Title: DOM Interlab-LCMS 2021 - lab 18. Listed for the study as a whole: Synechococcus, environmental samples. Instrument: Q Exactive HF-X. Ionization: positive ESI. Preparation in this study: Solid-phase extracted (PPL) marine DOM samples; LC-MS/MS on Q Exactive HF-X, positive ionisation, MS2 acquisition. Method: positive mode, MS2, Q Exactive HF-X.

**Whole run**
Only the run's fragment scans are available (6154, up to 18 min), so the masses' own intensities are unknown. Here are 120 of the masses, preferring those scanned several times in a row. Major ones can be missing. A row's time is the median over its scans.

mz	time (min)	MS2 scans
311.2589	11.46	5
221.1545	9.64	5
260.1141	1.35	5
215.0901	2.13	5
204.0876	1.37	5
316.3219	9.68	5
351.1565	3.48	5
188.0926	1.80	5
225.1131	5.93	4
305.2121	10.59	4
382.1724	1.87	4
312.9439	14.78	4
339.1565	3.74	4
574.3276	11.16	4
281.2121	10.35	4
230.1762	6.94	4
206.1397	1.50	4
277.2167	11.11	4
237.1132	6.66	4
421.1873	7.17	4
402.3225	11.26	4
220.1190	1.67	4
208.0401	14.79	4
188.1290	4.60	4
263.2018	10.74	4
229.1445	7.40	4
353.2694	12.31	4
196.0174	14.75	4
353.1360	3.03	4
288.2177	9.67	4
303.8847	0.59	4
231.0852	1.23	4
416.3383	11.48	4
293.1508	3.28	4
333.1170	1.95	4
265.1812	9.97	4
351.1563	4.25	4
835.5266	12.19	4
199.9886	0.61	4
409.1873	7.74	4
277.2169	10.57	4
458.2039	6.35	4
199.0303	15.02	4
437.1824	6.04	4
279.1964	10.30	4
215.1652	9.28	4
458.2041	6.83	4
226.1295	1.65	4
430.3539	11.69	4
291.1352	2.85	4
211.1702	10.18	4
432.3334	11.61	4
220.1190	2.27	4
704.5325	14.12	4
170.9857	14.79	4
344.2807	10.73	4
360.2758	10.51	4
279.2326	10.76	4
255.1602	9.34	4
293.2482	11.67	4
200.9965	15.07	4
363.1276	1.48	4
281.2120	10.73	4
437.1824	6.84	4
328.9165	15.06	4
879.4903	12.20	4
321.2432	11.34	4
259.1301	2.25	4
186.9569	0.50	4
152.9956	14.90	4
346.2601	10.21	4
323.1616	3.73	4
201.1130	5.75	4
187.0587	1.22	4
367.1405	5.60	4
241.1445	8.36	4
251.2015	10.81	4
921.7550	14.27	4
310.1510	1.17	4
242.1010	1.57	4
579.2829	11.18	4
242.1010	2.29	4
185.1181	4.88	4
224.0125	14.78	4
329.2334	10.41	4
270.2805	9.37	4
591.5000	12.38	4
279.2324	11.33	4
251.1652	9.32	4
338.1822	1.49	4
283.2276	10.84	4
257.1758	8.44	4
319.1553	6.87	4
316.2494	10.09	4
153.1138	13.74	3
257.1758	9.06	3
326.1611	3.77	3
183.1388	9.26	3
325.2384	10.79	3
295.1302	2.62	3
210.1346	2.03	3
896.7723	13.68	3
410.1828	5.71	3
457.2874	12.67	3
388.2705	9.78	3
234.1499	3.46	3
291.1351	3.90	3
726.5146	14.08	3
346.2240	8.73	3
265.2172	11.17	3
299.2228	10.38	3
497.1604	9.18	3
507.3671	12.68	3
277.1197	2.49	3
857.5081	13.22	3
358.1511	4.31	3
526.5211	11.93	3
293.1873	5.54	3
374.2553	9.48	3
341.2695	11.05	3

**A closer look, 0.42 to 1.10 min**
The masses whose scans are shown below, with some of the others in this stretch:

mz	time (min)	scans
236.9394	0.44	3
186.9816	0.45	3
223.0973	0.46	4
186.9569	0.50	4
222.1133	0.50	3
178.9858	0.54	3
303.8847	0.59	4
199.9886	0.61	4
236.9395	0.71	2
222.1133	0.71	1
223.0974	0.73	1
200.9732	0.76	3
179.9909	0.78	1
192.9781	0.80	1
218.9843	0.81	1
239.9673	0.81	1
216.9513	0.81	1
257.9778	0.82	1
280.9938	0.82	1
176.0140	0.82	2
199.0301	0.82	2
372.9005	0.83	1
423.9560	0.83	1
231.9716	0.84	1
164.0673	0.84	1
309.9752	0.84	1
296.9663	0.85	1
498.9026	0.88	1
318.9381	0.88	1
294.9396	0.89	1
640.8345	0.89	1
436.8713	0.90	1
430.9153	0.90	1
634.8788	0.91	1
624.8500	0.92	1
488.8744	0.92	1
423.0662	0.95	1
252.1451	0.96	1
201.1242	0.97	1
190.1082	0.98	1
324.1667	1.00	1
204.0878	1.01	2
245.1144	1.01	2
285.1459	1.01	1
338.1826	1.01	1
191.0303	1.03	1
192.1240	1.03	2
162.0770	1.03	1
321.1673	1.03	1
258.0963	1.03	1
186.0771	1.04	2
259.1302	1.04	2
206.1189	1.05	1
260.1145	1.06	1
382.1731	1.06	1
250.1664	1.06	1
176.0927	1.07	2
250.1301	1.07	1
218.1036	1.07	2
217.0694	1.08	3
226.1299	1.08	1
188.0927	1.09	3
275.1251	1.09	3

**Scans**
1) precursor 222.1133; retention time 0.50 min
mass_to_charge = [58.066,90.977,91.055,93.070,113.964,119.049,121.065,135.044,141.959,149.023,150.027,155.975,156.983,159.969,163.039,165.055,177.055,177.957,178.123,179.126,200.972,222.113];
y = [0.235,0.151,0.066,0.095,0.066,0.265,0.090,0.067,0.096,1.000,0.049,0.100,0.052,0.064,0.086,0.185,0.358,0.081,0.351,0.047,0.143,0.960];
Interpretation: Composition C12H16NO3+; not identified further.
Ranked candidates for C12H16NO3 [M]+: C[N+](C)(C)CC(=O)c1ccc(C(=O)O)cc1 (in silico) (0.10); [2-(1,3-benzodioxol-5-yl)-2-oxoethyl]-trimethylazanium, C[N+](C)(C)CC(=O)c1ccc2c(c1)OCO2 (0.03); something else (0.87)
Annotated peaks: m/z 58.066 C3H8N+; m/z 91.055 C7H7+; m/z 93.070 C7H9+; m/z 119.049 C8H7O+; m/z 121.065 C8H9O+; m/z 135.044 C8H7O2+ (loss of C4H9NO); m/z 149.023 C8H5O3+ (loss of C4H11N); m/z 163.039 C9H7O3+ (loss of C3H9N); m/z 165.055 C9H9O3+ (loss of C3H7N); m/z 177.055 C10H9O3+ (loss of C2H7N); m/z 178.123 C11H16NO+ (loss of CO2); m/z 222.113 C12H16NO3+ (precursor)

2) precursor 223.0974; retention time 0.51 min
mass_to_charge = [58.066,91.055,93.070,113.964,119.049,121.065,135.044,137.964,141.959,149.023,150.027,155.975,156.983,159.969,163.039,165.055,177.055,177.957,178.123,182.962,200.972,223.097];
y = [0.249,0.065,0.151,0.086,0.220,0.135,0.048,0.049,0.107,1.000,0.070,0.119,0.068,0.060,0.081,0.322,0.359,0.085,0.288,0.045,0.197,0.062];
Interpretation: Ion C12H15O4+, likely [M+H]+ of C12H14O4; structure open.
Annotated peaks: m/z 91.055 C7H7+; m/z 93.070 C7H9+; m/z 119.049 C8H7O+; m/z 121.065 C8H9O+; m/z 135.044 C8H7O2+ (loss of C4H8O2); m/z 149.023 C8H5O3+ (loss of C4H10O); m/z 163.039 C9H7O3+ (loss of C3H8O); m/z 165.055 C9H9O3+ (loss of C3H6O); m/z 177.055 C10H9O3+ (loss of C2H6O); m/z 223.097 C12H15O4+ (precursor)

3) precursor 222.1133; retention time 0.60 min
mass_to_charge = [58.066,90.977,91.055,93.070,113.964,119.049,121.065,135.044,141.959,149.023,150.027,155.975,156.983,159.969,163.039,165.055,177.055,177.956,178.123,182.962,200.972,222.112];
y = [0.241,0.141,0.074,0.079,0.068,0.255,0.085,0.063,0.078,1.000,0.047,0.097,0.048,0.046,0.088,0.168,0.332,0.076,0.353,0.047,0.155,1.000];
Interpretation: Composition C12H16NO3+; not identified further.
Ranked candidates for C12H16NO3 [M]+: C[N+](C)(C)CC(=O)c1ccc(C(=O)O)cc1 (in silico) (0.10); [2-(1,3-benzodioxol-5-yl)-2-oxoethyl]-trimethylazanium, C[N+](C)(C)CC(=O)c1ccc2c(c1)OCO2 (0.03); something else (0.87)
Annotated peaks: m/z 58.066 C3H8N+; m/z 91.055 C7H7+; m/z 93.070 C7H9+; m/z 119.049 C8H7O+; m/z 121.065 C8H9O+; m/z 135.044 C8H7O2+ (loss of C4H9NO); m/z 149.023 C8H5O3+ (loss of C4H11N); m/z 163.039 C9H7O3+ (loss of C3H9N); m/z 165.055 C9H9O3+ (loss of C3H7N); m/z 177.055 C10H9O3+ (loss of C2H7N); m/z 178.123 C11H16NO+ (loss of CO2); m/z 222.112 C12H16NO3+ (precursor)

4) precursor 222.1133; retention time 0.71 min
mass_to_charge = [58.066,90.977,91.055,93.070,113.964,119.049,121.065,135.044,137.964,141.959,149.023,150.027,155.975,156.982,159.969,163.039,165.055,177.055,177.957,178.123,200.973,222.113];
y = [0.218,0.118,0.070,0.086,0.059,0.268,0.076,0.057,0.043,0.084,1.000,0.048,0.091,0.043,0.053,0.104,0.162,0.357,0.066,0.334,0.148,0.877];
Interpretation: Composition C12H16NO3+; not identified further.
Ranked candidates for C12H16NO3 [M]+: C[N+](C)(C)CC(=O)c1ccc(C(=O)O)cc1 (in silico) (0.10); [2-(1,3-benzodioxol-5-yl)-2-oxoethyl]-trimethylazanium, C[N+](C)(C)CC(=O)c1ccc2c(c1)OCO2 (0.03); something else (0.87)
Annotated peaks: m/z 58.066 C3H8N+; m/z 91.055 C7H7+; m/z 93.070 C7H9+; m/z 119.049 C8H7O+; m/z 121.065 C8H9O+; m/z 135.044 C8H7O2+ (loss of C4H9NO); m/z 149.023 C8H5O3+ (loss of C4H11N); m/z 163.039 C9H7O3+ (loss of C3H9N); m/z 165.055 C9H9O3+ (loss of C3H7N); m/z 177.055 C10H9O3+ (loss of C2H7N); m/z 178.123 C11H16NO+ (loss of CO2); m/z 222.113 C12H16NO3+ (precursor)

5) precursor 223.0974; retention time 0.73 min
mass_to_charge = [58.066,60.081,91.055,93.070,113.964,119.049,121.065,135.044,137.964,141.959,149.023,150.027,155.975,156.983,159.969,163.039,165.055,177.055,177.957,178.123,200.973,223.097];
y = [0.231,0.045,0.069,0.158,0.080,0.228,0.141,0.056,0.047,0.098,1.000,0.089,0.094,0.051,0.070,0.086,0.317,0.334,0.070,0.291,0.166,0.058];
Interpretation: Ion C12H15O4+, likely [M+H]+ of C12H14O4; structure open.
Annotated peaks: m/z 91.055 C7H7+; m/z 93.070 C7H9+; m/z 119.049 C8H7O+; m/z 121.065 C8H9O+; m/z 135.044 C8H7O2+ (loss of C4H8O2); m/z 149.023 C8H5O3+ (loss of C4H10O); m/z 163.039 C9H7O3+ (loss of C3H8O); m/z 165.055 C9H9O3+ (loss of C3H6O); m/z 177.055 C10H9O3+ (loss of C2H6O); m/z 223.097 C12H15O4+ (precursor)

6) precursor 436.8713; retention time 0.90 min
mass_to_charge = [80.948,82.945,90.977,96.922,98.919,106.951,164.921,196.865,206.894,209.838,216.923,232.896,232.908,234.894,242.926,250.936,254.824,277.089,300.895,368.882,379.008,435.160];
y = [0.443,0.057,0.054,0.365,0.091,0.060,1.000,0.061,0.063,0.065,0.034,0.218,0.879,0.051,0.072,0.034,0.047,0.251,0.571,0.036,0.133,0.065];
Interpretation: Reads as inorganic or metal-containing ion.

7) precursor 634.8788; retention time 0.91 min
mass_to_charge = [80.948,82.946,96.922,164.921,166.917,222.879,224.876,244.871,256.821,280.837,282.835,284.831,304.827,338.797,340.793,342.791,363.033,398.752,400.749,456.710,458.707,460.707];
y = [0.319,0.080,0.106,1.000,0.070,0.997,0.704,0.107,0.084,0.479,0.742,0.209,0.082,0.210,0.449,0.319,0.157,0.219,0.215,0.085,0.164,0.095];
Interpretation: Reads as salt cluster ion.

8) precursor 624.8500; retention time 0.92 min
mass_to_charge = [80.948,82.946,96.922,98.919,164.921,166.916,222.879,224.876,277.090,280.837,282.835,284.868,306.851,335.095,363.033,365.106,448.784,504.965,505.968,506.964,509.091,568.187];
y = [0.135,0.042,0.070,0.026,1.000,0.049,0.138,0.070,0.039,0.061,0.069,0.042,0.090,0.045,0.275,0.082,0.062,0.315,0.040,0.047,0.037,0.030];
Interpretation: Reads as inorganic or metal-containing ion.

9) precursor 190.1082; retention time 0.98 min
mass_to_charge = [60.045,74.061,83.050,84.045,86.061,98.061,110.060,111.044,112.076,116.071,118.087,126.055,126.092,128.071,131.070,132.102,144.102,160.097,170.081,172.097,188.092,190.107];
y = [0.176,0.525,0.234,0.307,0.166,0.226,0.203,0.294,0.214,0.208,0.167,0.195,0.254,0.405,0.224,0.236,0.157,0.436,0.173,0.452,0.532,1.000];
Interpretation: Composition C8H16NO4+; not identified further.
Annotated peaks: m/z 60.045 C2H6NO+; m/z 74.061 C3H8NO+; m/z 83.050 C5H7O+; m/z 84.045 C4H6NO+; m/z 86.061 C4H8NO+; m/z 98.061 C5H8NO+ (loss of C3H8O3); m/z 110.060 C6H8NO+; m/z 111.044 C6H7O2+; m/z 112.076 C6H10NO+ (loss of C2H6O3); m/z 116.071 C5H10NO2+ (loss of C3H6O2); m/z 118.087 C5H12NO2+ (loss of C3H4O2); m/z 126.055 C6H8NO2+; m/z 126.092 C7H12NO+ (loss of CH2O2 + H2O); m/z 128.071 C6H10NO2+ (loss of C2H6O2); m/z 131.070 C6H11O3+ (loss of C2H5NO); m/z 132.102 C6H14NO2+ (loss of C2H2O2); m/z 144.102 C7H14NO2+ (loss of CH2O2); m/z 160.097 C7H14NO3+ (loss of CH2O); m/z 172.097 C8H14NO3+ (loss of H2O); m/z 190.107 C8H16NO4+ (precursor)

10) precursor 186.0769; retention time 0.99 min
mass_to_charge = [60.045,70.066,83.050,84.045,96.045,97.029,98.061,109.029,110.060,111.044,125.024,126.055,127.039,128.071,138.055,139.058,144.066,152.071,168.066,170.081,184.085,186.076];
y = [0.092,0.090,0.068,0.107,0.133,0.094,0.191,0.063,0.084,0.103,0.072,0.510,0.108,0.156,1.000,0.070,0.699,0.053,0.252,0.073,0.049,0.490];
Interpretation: Composition C8H12NO4+; not identified further. May be an in-source fragment.
Annotated peaks: m/z 60.045 C2H6NO+; m/z 70.066 C4H8N+; m/z 83.050 C5H7O+; m/z 84.045 C4H6NO+; m/z 96.045 C5H6NO+ (loss of C3H6O3); m/z 97.029 C5H5O2+ (loss of C3H7NO2); m/z 98.061 C5H8NO+ (loss of C3H4O3); m/z 109.029 C6H5O2+ (loss of C2H7NO2); m/z 110.060 C6H8NO+ (loss of C2H4O3); m/z 111.044 C6H7O2+ (loss of C2H5NO2); m/z 125.024 C6H5O3+ (loss of C2H7NO); m/z 126.055 C6H8NO2+ (loss of C2H4O2); m/z 127.039 C6H7O3+ (loss of C2H5NO); m/z 128.071 C6H10NO2+ (loss of C2H2O2); m/z 138.055 C7H8NO2+ (loss of CH4O2); m/z 144.066 C6H10NO3+ (loss of C2H2O); m/z 168.066 C8H10NO3+ (loss of H2O); m/z 186.076 C8H12NO4+ (precursor)

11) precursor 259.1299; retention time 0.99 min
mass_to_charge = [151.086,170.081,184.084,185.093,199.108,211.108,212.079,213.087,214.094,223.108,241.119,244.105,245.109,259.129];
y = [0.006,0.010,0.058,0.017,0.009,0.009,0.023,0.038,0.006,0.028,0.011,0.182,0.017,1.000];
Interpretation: Ion C11H19N2O5+, likely [M+H]+ of C11H18N2O5; structure open.
Ranked candidates for C11H18N2O5 [M+H]+: aplysiapalythine C, CN=C1CC(O)(CO)CC(NCC(=O)O)=C1OC (0.29); COC1=C(NC=C(O)CO)CC(O)(CO)CC1=N (in silico) (0.06); something else (0.65)
Annotated peaks: m/z 170.081 C8H12NO3+ (loss of C3H7NO2); m/z 184.084 C8H12N2O3+•; m/z 185.093 C8H13N2O3+ (loss of C3H6O2); m/z 199.108 C9H15N2O3+ (loss of C2H4O2); m/z 211.108 C10H15N2O3+ (loss of CH4O2); m/z 212.079 C9H12N2O4+•; m/z 213.087 C9H13N2O4+ (loss of C2H6O); m/z 223.108 C11H15N2O3+ (loss of 2 H2O); m/z 241.119 C11H17N2O4+ (loss of H2O); m/z 244.105 C10H16N2O5+•; m/z 259.129 C11H19N2O5+ (precursor)

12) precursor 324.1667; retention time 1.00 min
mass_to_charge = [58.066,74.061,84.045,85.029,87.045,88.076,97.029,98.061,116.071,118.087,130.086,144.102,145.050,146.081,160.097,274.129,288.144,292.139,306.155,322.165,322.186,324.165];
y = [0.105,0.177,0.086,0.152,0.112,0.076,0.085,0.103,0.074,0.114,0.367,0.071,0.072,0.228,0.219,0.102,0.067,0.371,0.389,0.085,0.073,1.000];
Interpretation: Ion C13H26NO8+, likely [M+H]+ of C13H25NO8; structure open. Class: Organooxygen compounds.
Annotated peaks: m/z 58.066 C3H8N+; m/z 74.061 C3H8NO+; m/z 84.045 C4H6NO+; m/z 85.029 C4H5O2+; m/z 87.045 C4H7O2+; m/z 88.076 C4H10NO+; m/z 97.029 C5H5O2+; m/z 98.061 C5H8NO+; m/z 116.071 C5H10NO2+; m/z 118.087 C5H12NO2+; m/z 130.086 C6H12NO2+; m/z 144.102 C7H14NO2+; m/z 145.050 C6H9O4+; m/z 146.081 C6H12NO3+; m/z 160.097 C7H14NO3+; m/z 274.129 C12H20NO6+; m/z 288.144 C13H22NO6+ (loss of 2 H2O); m/z 292.139 C12H22NO7+ (loss of CH4O); m/z 306.155 C13H24NO7+ (loss of H2O); m/z 324.165 C13H26NO8+ (precursor)

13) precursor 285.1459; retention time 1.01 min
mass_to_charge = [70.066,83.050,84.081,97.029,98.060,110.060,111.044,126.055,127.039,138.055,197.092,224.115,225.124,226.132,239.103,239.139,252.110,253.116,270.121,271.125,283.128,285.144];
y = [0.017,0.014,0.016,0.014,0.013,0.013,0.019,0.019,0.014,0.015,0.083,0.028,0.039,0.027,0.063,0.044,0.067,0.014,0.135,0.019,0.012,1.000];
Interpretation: Ion C13H21N2O5+, likely [M+H]+ of C13H20N2O5; structure open.
Annotated peaks: m/z 70.066 C4H8N+; m/z 83.050 C5H7O+; m/z 84.081 C5H10N+; m/z 97.029 C5H5O2+; m/z 98.060 C5H8NO+; m/z 110.060 C6H8NO+; m/z 111.044 C6H7O2+; m/z 126.055 C6H8NO2+; m/z 127.039 C6H7O3+; m/z 138.055 C7H8NO2+; m/z 197.092 C9H13N2O3+ (loss of C4H8O2); m/z 224.115 C11H16N2O3+•; m/z 225.124 C11H17N2O3+ (loss of C2H4O2); m/z 226.132 C11H18N2O3+•; m/z 239.103 C11H15N2O4+ (loss of C2H6O); m/z 239.139 C12H19N2O3+ (loss of CH2O2); m/z 252.110 C12H16N2O4+•; m/z 270.121 C12H18N2O5+•; m/z 285.144 C13H21N2O5+ (precursor)

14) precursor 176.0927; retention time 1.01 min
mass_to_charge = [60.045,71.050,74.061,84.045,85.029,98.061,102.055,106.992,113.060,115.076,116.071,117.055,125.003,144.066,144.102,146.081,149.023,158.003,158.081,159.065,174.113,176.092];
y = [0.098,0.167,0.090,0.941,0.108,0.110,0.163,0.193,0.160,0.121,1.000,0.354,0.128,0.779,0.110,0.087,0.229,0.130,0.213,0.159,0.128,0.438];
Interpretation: Ion C7H14NO4+, likely [M+H]+ of C7H13NO4; structure open. Class: Carboxylic acids and derivatives.
Annotated peaks: m/z 60.045 C2H6NO+; m/z 71.050 C4H7O+; m/z 74.061 C3H8NO+; m/z 84.045 C4H6NO+ (loss of C3H8O3); m/z 85.029 C4H5O2+ (loss of C3H9NO2); m/z 98.061 C5H8NO+ (loss of C2H6O3); m/z 102.055 C4H8NO2+ (loss of C3H6O2); m/z 113.060 C6H9O2+ (loss of CH5NO2); m/z 115.076 C6H11O2+ (loss of CH3NO2); m/z 116.071 C5H10NO2+ (loss of C2H4O2); m/z 117.055 C5H9O3+ (loss of C2H5NO); m/z 144.066 C6H10NO3+ (loss of CH4O); m/z 146.081 C6H12NO3+ (loss of CH2O); m/z 158.081 C7H12NO3+ (loss of H2O); m/z 159.065 C7H11O4+ (loss of NH3); m/z 176.092 C7H14NO4+ (precursor)

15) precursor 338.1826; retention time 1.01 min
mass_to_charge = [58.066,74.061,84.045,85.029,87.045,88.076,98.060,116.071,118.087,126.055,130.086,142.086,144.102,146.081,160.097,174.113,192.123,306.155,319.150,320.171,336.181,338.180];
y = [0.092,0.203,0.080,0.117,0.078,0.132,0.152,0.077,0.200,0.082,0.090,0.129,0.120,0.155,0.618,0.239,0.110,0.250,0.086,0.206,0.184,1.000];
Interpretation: Ion formula probably C14H28NO8+.
Annotated peaks: m/z 58.066 C3H8N+; m/z 74.061 C3H8NO+; m/z 84.045 C4H6NO+; m/z 85.029 C4H5O2+; m/z 87.045 C4H7O2+; m/z 88.076 C4H10NO+; m/z 98.060 C5H8NO+; m/z 116.071 C5H10NO2+; m/z 118.087 C5H12NO2+; m/z 126.055 C6H8NO2+; m/z 130.086 C6H12NO2+; m/z 142.086 C7H12NO2+; m/z 144.102 C7H14NO2+; m/z 146.081 C6H12NO3+; m/z 160.097 C7H14NO3+; m/z 174.113 C8H16NO3+; m/z 192.123 C8H18NO4+; m/z 306.155 C13H24NO7+ (loss of CH4O); m/z 320.171 C14H26NO7+ (loss of H2O); m/z 338.180 C14H28NO8+ (precursor)

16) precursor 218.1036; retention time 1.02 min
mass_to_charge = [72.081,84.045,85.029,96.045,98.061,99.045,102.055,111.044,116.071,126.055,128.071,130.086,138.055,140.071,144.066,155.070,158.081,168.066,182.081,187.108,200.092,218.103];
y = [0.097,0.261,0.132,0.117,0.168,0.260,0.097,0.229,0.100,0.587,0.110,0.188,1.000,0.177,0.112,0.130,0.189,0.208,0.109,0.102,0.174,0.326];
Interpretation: Composition C9H16NO5+; not identified further.
Annotated peaks: m/z 72.081 C4H10N+; m/z 84.045 C4H6NO+; m/z 85.029 C4H5O2+; m/z 96.045 C5H6NO+; m/z 98.061 C5H8NO+; m/z 99.045 C5H7O2+; m/z 102.055 C4H8NO2+; m/z 111.044 C6H7O2+; m/z 116.071 C5H10NO2+; m/z 126.055 C6H8NO2+ (loss of C3H8O3); m/z 128.071 C6H10NO2+ (loss of C3H6O3); m/z 130.086 C6H12NO2+ (loss of C3H4O3); m/z 138.055 C7H8NO2+; m/z 140.071 C7H10NO2+ (loss of C2H6O3); m/z 144.066 C6H10NO3+ (loss of C3H6O2); m/z 155.070 C8H11O3+ (loss of CH5NO2); m/z 158.081 C7H12NO3+ (loss of C2H4O2); m/z 168.066 C8H10NO3+; m/z 182.081 C9H12NO3+ (loss of 2 H2O); m/z 200.092 C9H14NO4+ (loss of H2O); m/z 218.103 C9H16NO5+ (precursor)

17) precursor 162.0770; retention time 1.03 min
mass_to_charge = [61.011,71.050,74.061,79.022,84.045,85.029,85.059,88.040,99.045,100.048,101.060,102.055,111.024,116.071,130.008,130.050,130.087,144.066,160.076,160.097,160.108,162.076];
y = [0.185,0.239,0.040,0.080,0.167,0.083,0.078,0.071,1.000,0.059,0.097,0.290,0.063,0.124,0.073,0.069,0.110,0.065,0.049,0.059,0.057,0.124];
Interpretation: Composition C6H12NO4+; not identified further.
Annotated peaks: m/z 71.050 C4H7O+ (loss of C2H5NO3); m/z 74.061 C3H8NO+ (loss of C3H4O3); m/z 84.045 C4H6NO+ (loss of C2H6O3); m/z 85.029 C4H5O2+ (loss of C2H7NO2); m/z 88.040 C3H6NO2+ (loss of C3H6O2); m/z 99.045 C5H7O2+ (loss of CH5NO2); m/z 101.060 C5H9O2+ (loss of CH3NO2); m/z 102.055 C4H8NO2+ (loss of C2H4O2); m/z 116.071 C5H10NO2+ (loss of CH2O2); m/z 130.050 C5H8NO3+ (loss of CH4O); m/z 144.066 C6H10NO3+ (loss of H2O); m/z 162.076 C6H12NO4+ (precursor)

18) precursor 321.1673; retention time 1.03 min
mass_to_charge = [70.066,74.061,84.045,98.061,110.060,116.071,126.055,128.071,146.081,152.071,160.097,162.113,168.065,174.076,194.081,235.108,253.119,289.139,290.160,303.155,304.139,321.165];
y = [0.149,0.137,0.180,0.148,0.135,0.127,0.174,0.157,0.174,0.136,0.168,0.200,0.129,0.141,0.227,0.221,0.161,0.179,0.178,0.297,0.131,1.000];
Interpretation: Ion C13H25N2O7+, likely [M+H]+ of C13H24N2O7; structure open.
Annotated peaks: m/z 70.066 C4H8N+; m/z 74.061 C3H8NO+; m/z 84.045 C4H6NO+; m/z 98.061 C5H8NO+; m/z 110.060 C6H8NO+; m/z 116.071 C5H10NO2+; m/z 126.055 C6H8NO2+; m/z 128.071 C6H10NO2+; m/z 146.081 C6H12NO3+; m/z 152.071 C8H10NO2+; m/z 160.097 C7H14NO3+; m/z 162.113 C7H16NO3+; m/z 168.065 C8H10NO3+; m/z 174.076 C7H12NO4+; m/z 194.081 C10H12NO3+; m/z 235.108 C12H15N2O3+; m/z 253.119 C12H17N2O4+; m/z 289.139 C12H21N2O6+ (loss of CH4O); m/z 303.155 C13H23N2O6+ (loss of H2O); m/z 304.139 C13H22NO7+ (loss of NH3); m/z 321.165 C13H25N2O7+ (precursor)

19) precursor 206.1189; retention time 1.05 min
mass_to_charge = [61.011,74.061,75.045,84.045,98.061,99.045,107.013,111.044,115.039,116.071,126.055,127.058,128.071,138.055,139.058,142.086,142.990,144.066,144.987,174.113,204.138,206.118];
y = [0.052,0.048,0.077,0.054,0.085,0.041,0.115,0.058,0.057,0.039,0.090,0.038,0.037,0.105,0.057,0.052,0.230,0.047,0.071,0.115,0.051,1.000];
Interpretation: Ion formula probably C12H16NO2+. This spectrum alone may not be enough to confirm it.
Annotated peaks: m/z 74.061 C3H8NO+; m/z 75.045 C3H7O2+; m/z 84.045 C4H6NO+; m/z 98.061 C5H8NO+; m/z 99.045 C5H7O2+; m/z 111.044 C6H7O2+ (loss of C6H9N); m/z 116.071 C5H10NO2+ (loss of C7H6); m/z 126.055 C6H8NO2+ (loss of C6H8); m/z 128.071 C6H10NO2+ (loss of C6H6); m/z 138.055 C7H8NO2+ (loss of C5H8); m/z 142.086 C7H12NO2+ (loss of C5H4); m/z 206.118 C12H16NO2+ (precursor)

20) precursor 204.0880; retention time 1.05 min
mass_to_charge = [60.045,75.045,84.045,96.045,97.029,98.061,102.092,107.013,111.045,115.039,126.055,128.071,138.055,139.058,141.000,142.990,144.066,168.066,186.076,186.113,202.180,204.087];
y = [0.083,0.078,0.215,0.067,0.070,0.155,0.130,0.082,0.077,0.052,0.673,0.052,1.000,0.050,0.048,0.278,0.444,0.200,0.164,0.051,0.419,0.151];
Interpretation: Composition C8H14NO5+; not identified further.
Annotated peaks: m/z 60.045 C2H6NO+; m/z 75.045 C3H7O2+; m/z 84.045 C4H6NO+; m/z 96.045 C5H6NO+; m/z 97.029 C5H5O2+; m/z 98.061 C5H8NO+; m/z 102.092 C5H12NO+; m/z 111.045 C6H7O2+ (loss of C2H7NO3); m/z 115.039 C5H7O3+ (loss of C3H7NO2); m/z 126.055 C6H8NO2+ (loss of C2H6O3); m/z 128.071 C6H10NO2+ (loss of C2H4O3); m/z 138.055 C7H8NO2+; m/z 144.066 C6H10NO3+ (loss of C2H4O2); m/z 168.066 C8H10NO3+ (loss of 2 H2O); m/z 186.076 C8H12NO4+ (loss of H2O); m/z 204.087 C8H14NO5+ (precursor)

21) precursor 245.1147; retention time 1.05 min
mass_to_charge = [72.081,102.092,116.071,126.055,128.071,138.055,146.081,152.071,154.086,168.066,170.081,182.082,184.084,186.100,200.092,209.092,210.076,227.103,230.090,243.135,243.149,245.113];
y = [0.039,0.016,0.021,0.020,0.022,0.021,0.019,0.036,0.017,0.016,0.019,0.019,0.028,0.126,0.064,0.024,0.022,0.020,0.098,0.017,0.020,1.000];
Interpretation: Composition C10H17N2O5+; not identified further.
Ranked candidates for C10H16N2O5 [M+H]+: Palythine, COC1=C(N)CC(O)(CO)CC1=NCC(=O)O (0.27); something else (0.73)
Annotated peaks: m/z 72.081 C4H10N+; m/z 102.092 C5H12NO+; m/z 116.071 C5H10NO2+; m/z 126.055 C6H8NO2+; m/z 128.071 C6H10NO2+; m/z 138.055 C7H8NO2+; m/z 146.081 C6H12NO3+ (loss of C4H5NO2); m/z 152.071 C8H10NO2+ (loss of C2H7NO3); m/z 154.086 C8H12NO2+ (loss of C2H5NO3); m/z 168.066 C8H10NO3+ (loss of C2H7NO2); m/z 170.081 C8H12NO3+ (loss of C2H5NO2); m/z 182.082 C9H12NO3+ (loss of CH5NO2); m/z 184.084 C8H12N2O3+•; m/z 200.092 C9H14NO4+ (loss of CH3NO); m/z 209.092 C10H13N2O3+ (loss of 2 H2O); m/z 210.076 C10H12NO4+ (loss of H2O + NH3); m/z 227.103 C10H15N2O4+ (loss of H2O); m/z 230.090 C9H14N2O5+•; m/z 245.113 C10H17N2O5+ (precursor)

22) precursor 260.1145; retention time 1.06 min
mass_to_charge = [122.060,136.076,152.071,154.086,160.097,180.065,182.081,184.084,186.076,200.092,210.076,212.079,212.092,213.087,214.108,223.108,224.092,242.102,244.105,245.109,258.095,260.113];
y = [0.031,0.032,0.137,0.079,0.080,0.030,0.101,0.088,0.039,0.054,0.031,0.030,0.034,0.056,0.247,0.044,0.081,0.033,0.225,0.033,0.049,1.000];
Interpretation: Ion C11H18NO6+, likely [M+H]+ of C11H17NO6; structure open. Class: Carboxylic acids and derivatives.
Annotated peaks: m/z 122.060 C7H8NO+; m/z 136.076 C8H10NO+; m/z 152.071 C8H10NO2+; m/z 154.086 C8H12NO2+; m/z 160.097 C7H14NO3+; m/z 180.065 C9H10NO3+; m/z 182.081 C9H12NO3+ (loss of C2H6O3); m/z 186.076 C8H12NO4+ (loss of C3H6O2); m/z 200.092 C9H14NO4+ (loss of C2H4O2); m/z 210.076 C10H12NO4+; m/z 212.092 C10H14NO4+ (loss of CH4O2); m/z 214.108 C10H16NO4+ (loss of CH2O2); m/z 224.092 C11H14NO4+ (loss of 2 H2O); m/z 242.102 C11H16NO5+ (loss of H2O); m/z 260.113 C11H18NO6+ (precursor)

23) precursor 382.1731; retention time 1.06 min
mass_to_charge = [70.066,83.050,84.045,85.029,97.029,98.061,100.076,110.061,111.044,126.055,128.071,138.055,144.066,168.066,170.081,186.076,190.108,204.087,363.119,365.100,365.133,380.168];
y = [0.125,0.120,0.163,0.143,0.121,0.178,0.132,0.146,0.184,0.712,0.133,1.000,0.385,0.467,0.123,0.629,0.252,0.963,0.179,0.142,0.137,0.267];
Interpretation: Tentatively alpha-Fucp-(1->3)-GlcpNAcOMe, COC1OC(CO)C(O)C(OC2OC(C)C(O)C(O)C2O)C1NC(C)=O or a related isomer (C15H27NO10, [M+H]+). Class: Organooxygen compounds.
Annotated peaks: m/z 70.066 C4H8N+; m/z 83.050 C5H7O+; m/z 84.045 C4H6NO+; m/z 85.029 C4H5O2+; m/z 97.029 C5H5O2+; m/z 98.061 C5H8NO+; m/z 100.076 C5H10NO+; m/z 110.061 C6H8NO+; m/z 111.044 C6H7O2+; m/z 126.055 C6H8NO2+; m/z 128.071 C6H10NO2+; m/z 138.055 C7H8NO2+; m/z 144.066 C6H10NO3+; m/z 168.066 C8H10NO3+; m/z 170.081 C8H12NO3+; m/z 186.076 C8H12NO4+; m/z 190.108 C8H16NO4+; m/z 204.087 C8H14NO5+

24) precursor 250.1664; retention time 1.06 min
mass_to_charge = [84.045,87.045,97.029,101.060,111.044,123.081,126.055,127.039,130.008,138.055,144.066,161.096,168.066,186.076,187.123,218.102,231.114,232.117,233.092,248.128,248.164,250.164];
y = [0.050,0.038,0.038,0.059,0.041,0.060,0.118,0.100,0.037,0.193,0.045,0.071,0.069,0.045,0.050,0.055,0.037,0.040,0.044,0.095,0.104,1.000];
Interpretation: By mass alone: 101.060 C5H9O2+, 87.045 C4H7O2+.

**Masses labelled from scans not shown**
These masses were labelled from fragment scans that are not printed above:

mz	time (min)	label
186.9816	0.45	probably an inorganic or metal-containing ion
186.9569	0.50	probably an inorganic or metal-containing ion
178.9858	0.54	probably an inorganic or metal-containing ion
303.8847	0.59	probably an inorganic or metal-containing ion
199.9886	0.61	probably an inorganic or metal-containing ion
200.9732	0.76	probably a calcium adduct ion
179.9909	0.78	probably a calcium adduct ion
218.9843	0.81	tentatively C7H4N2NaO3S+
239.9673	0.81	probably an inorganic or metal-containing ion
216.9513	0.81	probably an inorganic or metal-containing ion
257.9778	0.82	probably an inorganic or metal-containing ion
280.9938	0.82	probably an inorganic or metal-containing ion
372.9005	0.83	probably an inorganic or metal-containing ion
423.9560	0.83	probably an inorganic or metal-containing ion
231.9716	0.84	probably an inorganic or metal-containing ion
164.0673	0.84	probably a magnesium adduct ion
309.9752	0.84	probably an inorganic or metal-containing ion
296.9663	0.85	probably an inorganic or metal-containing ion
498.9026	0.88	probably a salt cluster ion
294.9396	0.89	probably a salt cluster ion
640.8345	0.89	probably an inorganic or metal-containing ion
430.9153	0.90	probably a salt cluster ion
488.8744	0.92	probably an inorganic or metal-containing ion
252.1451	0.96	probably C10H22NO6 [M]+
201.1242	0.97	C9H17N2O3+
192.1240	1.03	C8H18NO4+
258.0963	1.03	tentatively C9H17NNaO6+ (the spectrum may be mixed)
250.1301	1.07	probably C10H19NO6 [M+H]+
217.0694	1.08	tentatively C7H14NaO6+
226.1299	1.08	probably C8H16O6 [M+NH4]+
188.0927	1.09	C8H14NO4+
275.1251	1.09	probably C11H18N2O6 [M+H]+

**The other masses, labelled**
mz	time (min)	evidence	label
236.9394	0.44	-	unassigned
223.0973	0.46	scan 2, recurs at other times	probably C12H14O4 [M+H]+ (perhaps background, or a peak's tail)
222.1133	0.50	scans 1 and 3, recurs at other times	C12H16NO3+ (perhaps background, or a peak's tail)
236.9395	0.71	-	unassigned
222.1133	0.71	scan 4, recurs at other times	C12H16NO3+ (perhaps background, or a peak's tail)
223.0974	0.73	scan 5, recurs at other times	probably C12H14O4 [M+H]+ (perhaps background, or a peak's tail)
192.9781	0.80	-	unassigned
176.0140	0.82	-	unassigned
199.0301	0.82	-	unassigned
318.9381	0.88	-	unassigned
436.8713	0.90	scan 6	probably an inorganic or metal-containing ion
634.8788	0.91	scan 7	probably a salt cluster ion
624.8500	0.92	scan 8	probably an inorganic or metal-containing ion
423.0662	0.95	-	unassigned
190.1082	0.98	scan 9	C8H16NO4+
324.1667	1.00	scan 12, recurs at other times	probably C13H25NO8 [M+H]+ (perhaps background, or a peak's tail)
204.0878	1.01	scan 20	C8H14NO5+
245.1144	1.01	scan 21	C10H17N2O5+
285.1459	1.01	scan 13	probably C13H20N2O5 [M+H]+
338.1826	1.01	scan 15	tentatively C14H28NO8+
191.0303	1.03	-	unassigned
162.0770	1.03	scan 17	C6H12NO4+
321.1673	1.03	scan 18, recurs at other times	probably C13H24N2O7 [M+H]+ (perhaps background, or a peak's tail)
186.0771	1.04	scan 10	C8H12NO4+
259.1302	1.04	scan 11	probably C11H18N2O5 [M+H]+
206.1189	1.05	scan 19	tentatively C12H16NO2+
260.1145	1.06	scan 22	probably C11H17NO6 [M+H]+
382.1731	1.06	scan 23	tentatively alpha-Fucp-(1->3)-GlcpNAcOMe or an isomer, C15H27NO10 [M+H]+
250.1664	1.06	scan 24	unassigned
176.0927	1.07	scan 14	probably C7H13NO4 [M+H]+
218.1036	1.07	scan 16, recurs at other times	C9H16NO5+ (perhaps background, or a peak's tail)